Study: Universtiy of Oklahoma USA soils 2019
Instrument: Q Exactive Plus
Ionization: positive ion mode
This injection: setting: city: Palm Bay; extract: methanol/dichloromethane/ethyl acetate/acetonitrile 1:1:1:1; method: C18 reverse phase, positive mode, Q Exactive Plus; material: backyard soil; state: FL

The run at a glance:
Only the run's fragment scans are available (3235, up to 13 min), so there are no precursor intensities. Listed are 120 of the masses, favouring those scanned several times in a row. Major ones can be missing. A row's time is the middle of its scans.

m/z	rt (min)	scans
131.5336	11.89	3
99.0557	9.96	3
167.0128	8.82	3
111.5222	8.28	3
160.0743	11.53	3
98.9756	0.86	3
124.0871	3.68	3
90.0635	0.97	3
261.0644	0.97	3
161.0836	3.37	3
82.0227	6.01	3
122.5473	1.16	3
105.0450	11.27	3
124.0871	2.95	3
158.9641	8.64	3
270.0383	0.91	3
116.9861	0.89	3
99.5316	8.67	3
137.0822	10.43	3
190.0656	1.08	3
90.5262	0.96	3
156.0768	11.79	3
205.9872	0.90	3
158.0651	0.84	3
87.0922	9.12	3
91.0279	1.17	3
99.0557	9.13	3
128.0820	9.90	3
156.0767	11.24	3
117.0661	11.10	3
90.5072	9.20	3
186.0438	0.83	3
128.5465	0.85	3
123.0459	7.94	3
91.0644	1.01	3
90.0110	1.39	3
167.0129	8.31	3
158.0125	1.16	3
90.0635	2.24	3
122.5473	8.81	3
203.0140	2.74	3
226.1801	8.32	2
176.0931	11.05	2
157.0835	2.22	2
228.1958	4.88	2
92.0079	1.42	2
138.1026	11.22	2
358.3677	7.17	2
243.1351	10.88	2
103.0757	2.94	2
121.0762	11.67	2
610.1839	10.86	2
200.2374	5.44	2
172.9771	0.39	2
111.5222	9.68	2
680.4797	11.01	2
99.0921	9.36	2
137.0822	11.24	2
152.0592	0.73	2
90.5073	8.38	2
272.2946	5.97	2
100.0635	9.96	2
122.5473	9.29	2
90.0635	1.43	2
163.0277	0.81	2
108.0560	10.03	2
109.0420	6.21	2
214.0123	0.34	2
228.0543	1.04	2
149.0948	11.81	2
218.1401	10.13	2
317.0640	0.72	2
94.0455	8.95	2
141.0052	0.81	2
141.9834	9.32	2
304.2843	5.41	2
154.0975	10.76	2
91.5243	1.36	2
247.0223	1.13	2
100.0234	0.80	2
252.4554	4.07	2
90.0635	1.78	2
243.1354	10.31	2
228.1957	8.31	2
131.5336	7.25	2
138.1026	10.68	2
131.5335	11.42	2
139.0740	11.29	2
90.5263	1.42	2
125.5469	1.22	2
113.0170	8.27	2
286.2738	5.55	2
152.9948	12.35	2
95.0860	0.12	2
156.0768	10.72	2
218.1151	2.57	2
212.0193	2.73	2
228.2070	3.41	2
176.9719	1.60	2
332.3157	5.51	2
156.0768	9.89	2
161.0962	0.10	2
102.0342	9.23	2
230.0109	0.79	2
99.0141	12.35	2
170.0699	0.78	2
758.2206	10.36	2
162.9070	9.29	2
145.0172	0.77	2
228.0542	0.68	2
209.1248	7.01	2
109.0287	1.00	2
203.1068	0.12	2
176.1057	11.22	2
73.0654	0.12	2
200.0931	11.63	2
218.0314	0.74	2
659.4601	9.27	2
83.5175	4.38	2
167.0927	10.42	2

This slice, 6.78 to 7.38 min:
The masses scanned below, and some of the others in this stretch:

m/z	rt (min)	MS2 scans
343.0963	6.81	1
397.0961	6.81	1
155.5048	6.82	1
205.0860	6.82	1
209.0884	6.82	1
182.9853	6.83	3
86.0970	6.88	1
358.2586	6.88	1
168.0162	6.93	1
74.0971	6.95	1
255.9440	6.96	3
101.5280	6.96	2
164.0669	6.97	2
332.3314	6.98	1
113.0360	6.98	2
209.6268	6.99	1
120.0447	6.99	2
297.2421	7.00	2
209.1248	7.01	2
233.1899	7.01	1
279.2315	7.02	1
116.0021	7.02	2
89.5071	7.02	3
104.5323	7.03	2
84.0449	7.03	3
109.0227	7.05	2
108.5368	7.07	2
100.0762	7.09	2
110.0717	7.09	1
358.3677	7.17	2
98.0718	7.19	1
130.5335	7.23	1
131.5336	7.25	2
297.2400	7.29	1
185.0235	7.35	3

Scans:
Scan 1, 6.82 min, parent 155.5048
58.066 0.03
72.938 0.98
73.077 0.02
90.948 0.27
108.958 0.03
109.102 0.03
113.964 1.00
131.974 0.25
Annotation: Reads as inorganic or metal-containing ion. Confidence 0.80.

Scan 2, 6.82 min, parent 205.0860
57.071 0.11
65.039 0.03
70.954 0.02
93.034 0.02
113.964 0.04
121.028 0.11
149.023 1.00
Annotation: Likely Monobutyl phthalate, CCCCOC(=O)c1ccccc1C(=O)O (C12H14O4, [M+H-H2O]+). Confidence 0.82.
Structure candidates for C12H14O4 [M+H-H2O]+, most likely first: 82% Monobutyl phthalate, CCCCOC(=O)c1ccccc1C(=O)O; 18% something else
Fragment ions: m/z 149.023 C8H5O3+ (*C(=O)c1ccccc1C(=O)O); m/z 121.028 C7H5O2+ (*c1ccccc1C(=O)O); m/z 57.071 C4H9+ (*CCCC)

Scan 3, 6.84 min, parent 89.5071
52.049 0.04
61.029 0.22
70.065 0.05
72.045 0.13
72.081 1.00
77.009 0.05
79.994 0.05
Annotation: Not annotated.

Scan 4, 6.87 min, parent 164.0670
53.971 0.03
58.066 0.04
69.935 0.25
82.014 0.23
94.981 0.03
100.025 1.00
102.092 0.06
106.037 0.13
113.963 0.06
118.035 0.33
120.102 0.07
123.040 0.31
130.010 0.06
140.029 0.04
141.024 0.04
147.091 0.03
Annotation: Reads as magnesium adduct ion (MgC6H10N3O+). Confidence 0.56.

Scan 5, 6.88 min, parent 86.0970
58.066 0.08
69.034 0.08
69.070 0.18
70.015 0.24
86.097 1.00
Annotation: Ion C5H12N+, likely [M+H]+ of C5H11N; structure open.

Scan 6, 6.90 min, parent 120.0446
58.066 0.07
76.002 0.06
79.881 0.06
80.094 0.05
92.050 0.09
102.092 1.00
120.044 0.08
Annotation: By mass alone: 92.050 C6H6N+, 58.066 C3H8N+.

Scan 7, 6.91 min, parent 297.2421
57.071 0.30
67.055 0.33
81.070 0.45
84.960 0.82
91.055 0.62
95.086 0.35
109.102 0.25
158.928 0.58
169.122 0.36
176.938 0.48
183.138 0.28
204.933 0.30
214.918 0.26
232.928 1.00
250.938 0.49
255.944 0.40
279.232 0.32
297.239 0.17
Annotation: Reads as inorganic or metal-containing ion. Confidence 0.80.

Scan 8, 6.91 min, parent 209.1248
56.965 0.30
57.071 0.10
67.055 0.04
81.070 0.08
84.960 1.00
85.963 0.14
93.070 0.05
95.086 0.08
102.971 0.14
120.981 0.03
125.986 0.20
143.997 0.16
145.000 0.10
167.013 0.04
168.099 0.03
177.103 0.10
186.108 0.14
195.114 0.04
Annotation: By mass alone: 95.086 C7H11+, 81.070 C6H9+, 57.071 C4H9+.

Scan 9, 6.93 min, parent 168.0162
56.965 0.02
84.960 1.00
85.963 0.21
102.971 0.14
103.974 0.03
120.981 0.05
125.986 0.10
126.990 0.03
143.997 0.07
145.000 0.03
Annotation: Reads as inorganic or metal-containing ion. Confidence 0.80.

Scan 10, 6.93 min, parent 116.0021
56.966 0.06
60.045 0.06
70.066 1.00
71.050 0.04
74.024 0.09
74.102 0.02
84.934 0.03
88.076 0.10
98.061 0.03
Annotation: No confident match or formula.

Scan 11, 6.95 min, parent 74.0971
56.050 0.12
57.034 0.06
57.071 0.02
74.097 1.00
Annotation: Best ion formula, uncertain: C4H12N+.

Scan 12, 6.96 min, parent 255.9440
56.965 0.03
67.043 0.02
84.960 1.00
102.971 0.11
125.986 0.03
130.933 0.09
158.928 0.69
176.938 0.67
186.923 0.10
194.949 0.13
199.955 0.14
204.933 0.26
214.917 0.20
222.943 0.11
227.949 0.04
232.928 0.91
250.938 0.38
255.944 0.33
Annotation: Reads as inorganic or metal-containing ion. Confidence 0.80.

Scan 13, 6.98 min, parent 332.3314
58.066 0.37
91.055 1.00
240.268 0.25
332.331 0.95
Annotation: [M]+ of C23H42N; probably Benzyl-dimethyl-tetradecylammonium, CCCCCCCCCCCCCC[N+](C)(C)Cc1ccccc1 or a near isomer. Confidence 0.80. Likely class: Benzene and substituted derivatives.
Fragment ions: m/z 332.331 precursor; m/z 240.268 C16H34N+ (C7H8 lost); m/z 91.055 C7H7+; m/z 58.066 C3H8N+

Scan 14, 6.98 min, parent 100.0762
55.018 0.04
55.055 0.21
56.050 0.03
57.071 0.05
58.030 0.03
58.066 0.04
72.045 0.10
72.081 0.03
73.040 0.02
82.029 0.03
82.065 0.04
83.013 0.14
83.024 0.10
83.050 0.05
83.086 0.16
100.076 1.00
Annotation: Ion C5H10NO+, likely [M+H]+ of C5H9NO; structure open. Confidence 0.71.
Fragment ions: m/z 100.076 precursor; m/z 83.050 C5H7O+ (NH3 lost); m/z 82.065 C5H8N+ (H2O lost); m/z 72.081 C4H10N+ (CO lost); m/z 72.045 C3H6NO+ (C2H4 lost); m/z 58.066 C3H8N+ (C2H2O lost); m/z 58.030 C2H4NO+ (C3H6 lost); m/z 57.071 C4H9+ (HNCO lost); m/z 56.050 C3H6N+ (C2H4O lost); m/z 55.055 C4H7+ (CH3NO lost); m/z 55.018 C3H3O+ (C2H7N lost)

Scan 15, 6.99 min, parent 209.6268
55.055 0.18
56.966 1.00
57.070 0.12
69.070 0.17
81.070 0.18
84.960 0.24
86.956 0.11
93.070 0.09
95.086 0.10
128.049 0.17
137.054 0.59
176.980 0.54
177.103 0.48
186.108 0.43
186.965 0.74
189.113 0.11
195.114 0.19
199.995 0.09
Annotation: No annotation.

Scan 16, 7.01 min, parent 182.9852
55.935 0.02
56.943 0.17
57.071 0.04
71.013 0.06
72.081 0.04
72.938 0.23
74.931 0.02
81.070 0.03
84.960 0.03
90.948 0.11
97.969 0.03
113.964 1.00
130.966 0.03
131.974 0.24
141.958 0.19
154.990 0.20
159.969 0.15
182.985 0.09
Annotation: Reads as inorganic or metal-containing ion. Confidence 0.80.

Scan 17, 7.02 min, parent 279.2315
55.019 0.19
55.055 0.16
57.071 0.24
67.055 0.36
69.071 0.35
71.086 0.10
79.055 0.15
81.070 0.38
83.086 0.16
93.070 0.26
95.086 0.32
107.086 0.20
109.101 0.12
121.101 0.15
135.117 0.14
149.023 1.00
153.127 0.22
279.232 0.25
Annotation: The ion is C18H31O2+. Confidence 1.00. Likely class: Fatty Acyls.
Fragment ions: m/z 279.232 precursor; m/z 153.127 C10H17O+; m/z 135.117 C10H15+; m/z 121.101 C9H13+; m/z 109.101 C8H13+; m/z 107.086 C8H11+; m/z 95.086 C7H11+; m/z 93.070 C7H9+; m/z 83.086 C6H11+; m/z 81.070 C6H9+; m/z 79.055 C6H7+; m/z 71.086 C5H11+; m/z 69.071 C5H9+; m/z 67.055 C5H7+; m/z 57.071 C4H9+; m/z 55.055 C4H7+; m/z 55.019 C3H3O+

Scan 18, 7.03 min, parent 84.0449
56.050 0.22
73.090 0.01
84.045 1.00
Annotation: Ion C4H6NO+, likely [M+H]+ of C4H5NO; structure open. A better scan would help confirm this. Confidence 0.79.
Fragment ions: m/z 84.045 precursor; m/z 56.050 C3H6N+ (CO lost)

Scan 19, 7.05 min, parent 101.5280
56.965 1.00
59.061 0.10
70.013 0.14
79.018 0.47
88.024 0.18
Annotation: Not annotated.

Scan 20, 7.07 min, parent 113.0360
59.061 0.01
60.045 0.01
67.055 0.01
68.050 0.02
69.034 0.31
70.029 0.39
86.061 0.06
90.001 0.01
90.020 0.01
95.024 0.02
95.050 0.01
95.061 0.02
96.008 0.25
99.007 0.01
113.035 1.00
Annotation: Tentatively Uracil, O=c1cc[nH]c(=O)[nH]1 (C4H4N2O2, [M+H]+). Confidence 0.52.
Structure candidates for C4H4N2O2 [M+H]+, most likely first: 52% Uracil, O=c1cc[nH]c(=O)[nH]1; 48% something else
Fragment ions: m/z 113.035 precursor; m/z 96.008 C4H2NO2+ (NH3 lost); m/z 95.024 C4H3N2O+ (H2O lost); m/z 70.029 C3H4NO+ (HNCO lost)

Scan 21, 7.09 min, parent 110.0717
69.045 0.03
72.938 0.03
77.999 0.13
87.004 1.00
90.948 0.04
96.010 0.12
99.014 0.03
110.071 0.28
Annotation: Best ion formula, uncertain: C5H8N3+. A better scan would help confirm this. Much of the strong signal is not assigned to this ion.

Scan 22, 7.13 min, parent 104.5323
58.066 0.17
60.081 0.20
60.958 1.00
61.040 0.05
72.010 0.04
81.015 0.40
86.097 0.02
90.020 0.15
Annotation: Not annotated.

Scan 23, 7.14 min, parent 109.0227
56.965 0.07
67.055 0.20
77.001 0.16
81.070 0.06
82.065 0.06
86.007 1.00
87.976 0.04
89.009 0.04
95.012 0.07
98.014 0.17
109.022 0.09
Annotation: No annotation.

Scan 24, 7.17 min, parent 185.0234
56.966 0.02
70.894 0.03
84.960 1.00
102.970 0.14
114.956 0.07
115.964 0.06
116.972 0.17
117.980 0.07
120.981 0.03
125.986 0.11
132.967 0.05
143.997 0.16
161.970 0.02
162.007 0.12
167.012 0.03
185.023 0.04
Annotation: Reads as calcium adduct ion (CaC5H9N2O3+). Confidence 0.93.

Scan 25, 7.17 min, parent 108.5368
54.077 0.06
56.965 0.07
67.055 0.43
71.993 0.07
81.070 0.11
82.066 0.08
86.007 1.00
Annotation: No annotation.

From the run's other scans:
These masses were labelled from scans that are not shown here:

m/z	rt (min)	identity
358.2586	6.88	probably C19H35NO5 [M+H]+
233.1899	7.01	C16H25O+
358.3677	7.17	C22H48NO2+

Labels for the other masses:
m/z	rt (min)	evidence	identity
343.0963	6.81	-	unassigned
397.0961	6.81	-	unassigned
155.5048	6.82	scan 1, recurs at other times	probably an inorganic or metal-containing ion (perhaps background, or a peak's tail)
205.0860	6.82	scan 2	likely Monobutyl phthalate, C12H14O4 [M+H-H2O]+, usually a lab contaminant
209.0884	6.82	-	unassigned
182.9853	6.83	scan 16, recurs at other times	probably an inorganic or metal-containing ion (perhaps background, or a peak's tail)
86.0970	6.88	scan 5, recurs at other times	probably C5H11N [M+H]+ (perhaps background, or a peak's tail)
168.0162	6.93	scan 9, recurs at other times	probably an inorganic or metal-containing ion (perhaps background, or a peak's tail)
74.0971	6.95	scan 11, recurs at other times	tentatively C4H12N+ (perhaps background, or a peak's tail)
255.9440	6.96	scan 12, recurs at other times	probably an inorganic or metal-containing ion (perhaps background, or a peak's tail)
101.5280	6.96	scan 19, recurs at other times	unassigned (perhaps background, or a peak's tail)
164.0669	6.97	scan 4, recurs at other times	probably a magnesium adduct ion (perhaps background, or a peak's tail)
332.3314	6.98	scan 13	likely Benzyl-dimethyl-tetradecylammonium or an isomer, C23H42N [M]+, usually a lab contaminant
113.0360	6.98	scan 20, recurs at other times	tentatively Uracil, C4H4N2O2 [M+H]+ (perhaps background, or a peak's tail)
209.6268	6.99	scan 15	unassigned
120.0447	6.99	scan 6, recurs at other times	unassigned (perhaps background, or a peak's tail)
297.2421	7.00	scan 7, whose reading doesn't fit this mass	unassigned
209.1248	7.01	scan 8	unassigned
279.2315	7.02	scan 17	C18H31O2+
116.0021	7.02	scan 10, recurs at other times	unassigned (perhaps background, or a peak's tail)
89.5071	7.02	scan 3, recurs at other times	unassigned (perhaps background, or a peak's tail)
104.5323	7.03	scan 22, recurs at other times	unassigned (perhaps background, or a peak's tail)
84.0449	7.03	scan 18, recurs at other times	probably C4H5NO [M+H]+ (perhaps background, or a peak's tail)
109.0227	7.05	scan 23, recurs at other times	unassigned (perhaps background, or a peak's tail)
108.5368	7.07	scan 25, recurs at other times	unassigned (perhaps background, or a peak's tail)
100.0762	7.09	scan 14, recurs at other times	probably C5H9NO [M+H]+ (perhaps background, or a peak's tail)
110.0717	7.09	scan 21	tentatively C5H8N3+ (the spectrum may be mixed)
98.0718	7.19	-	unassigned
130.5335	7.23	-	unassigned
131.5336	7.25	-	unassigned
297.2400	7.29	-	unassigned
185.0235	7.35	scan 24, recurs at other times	probably a calcium adduct ion (perhaps background, or a peak's tail)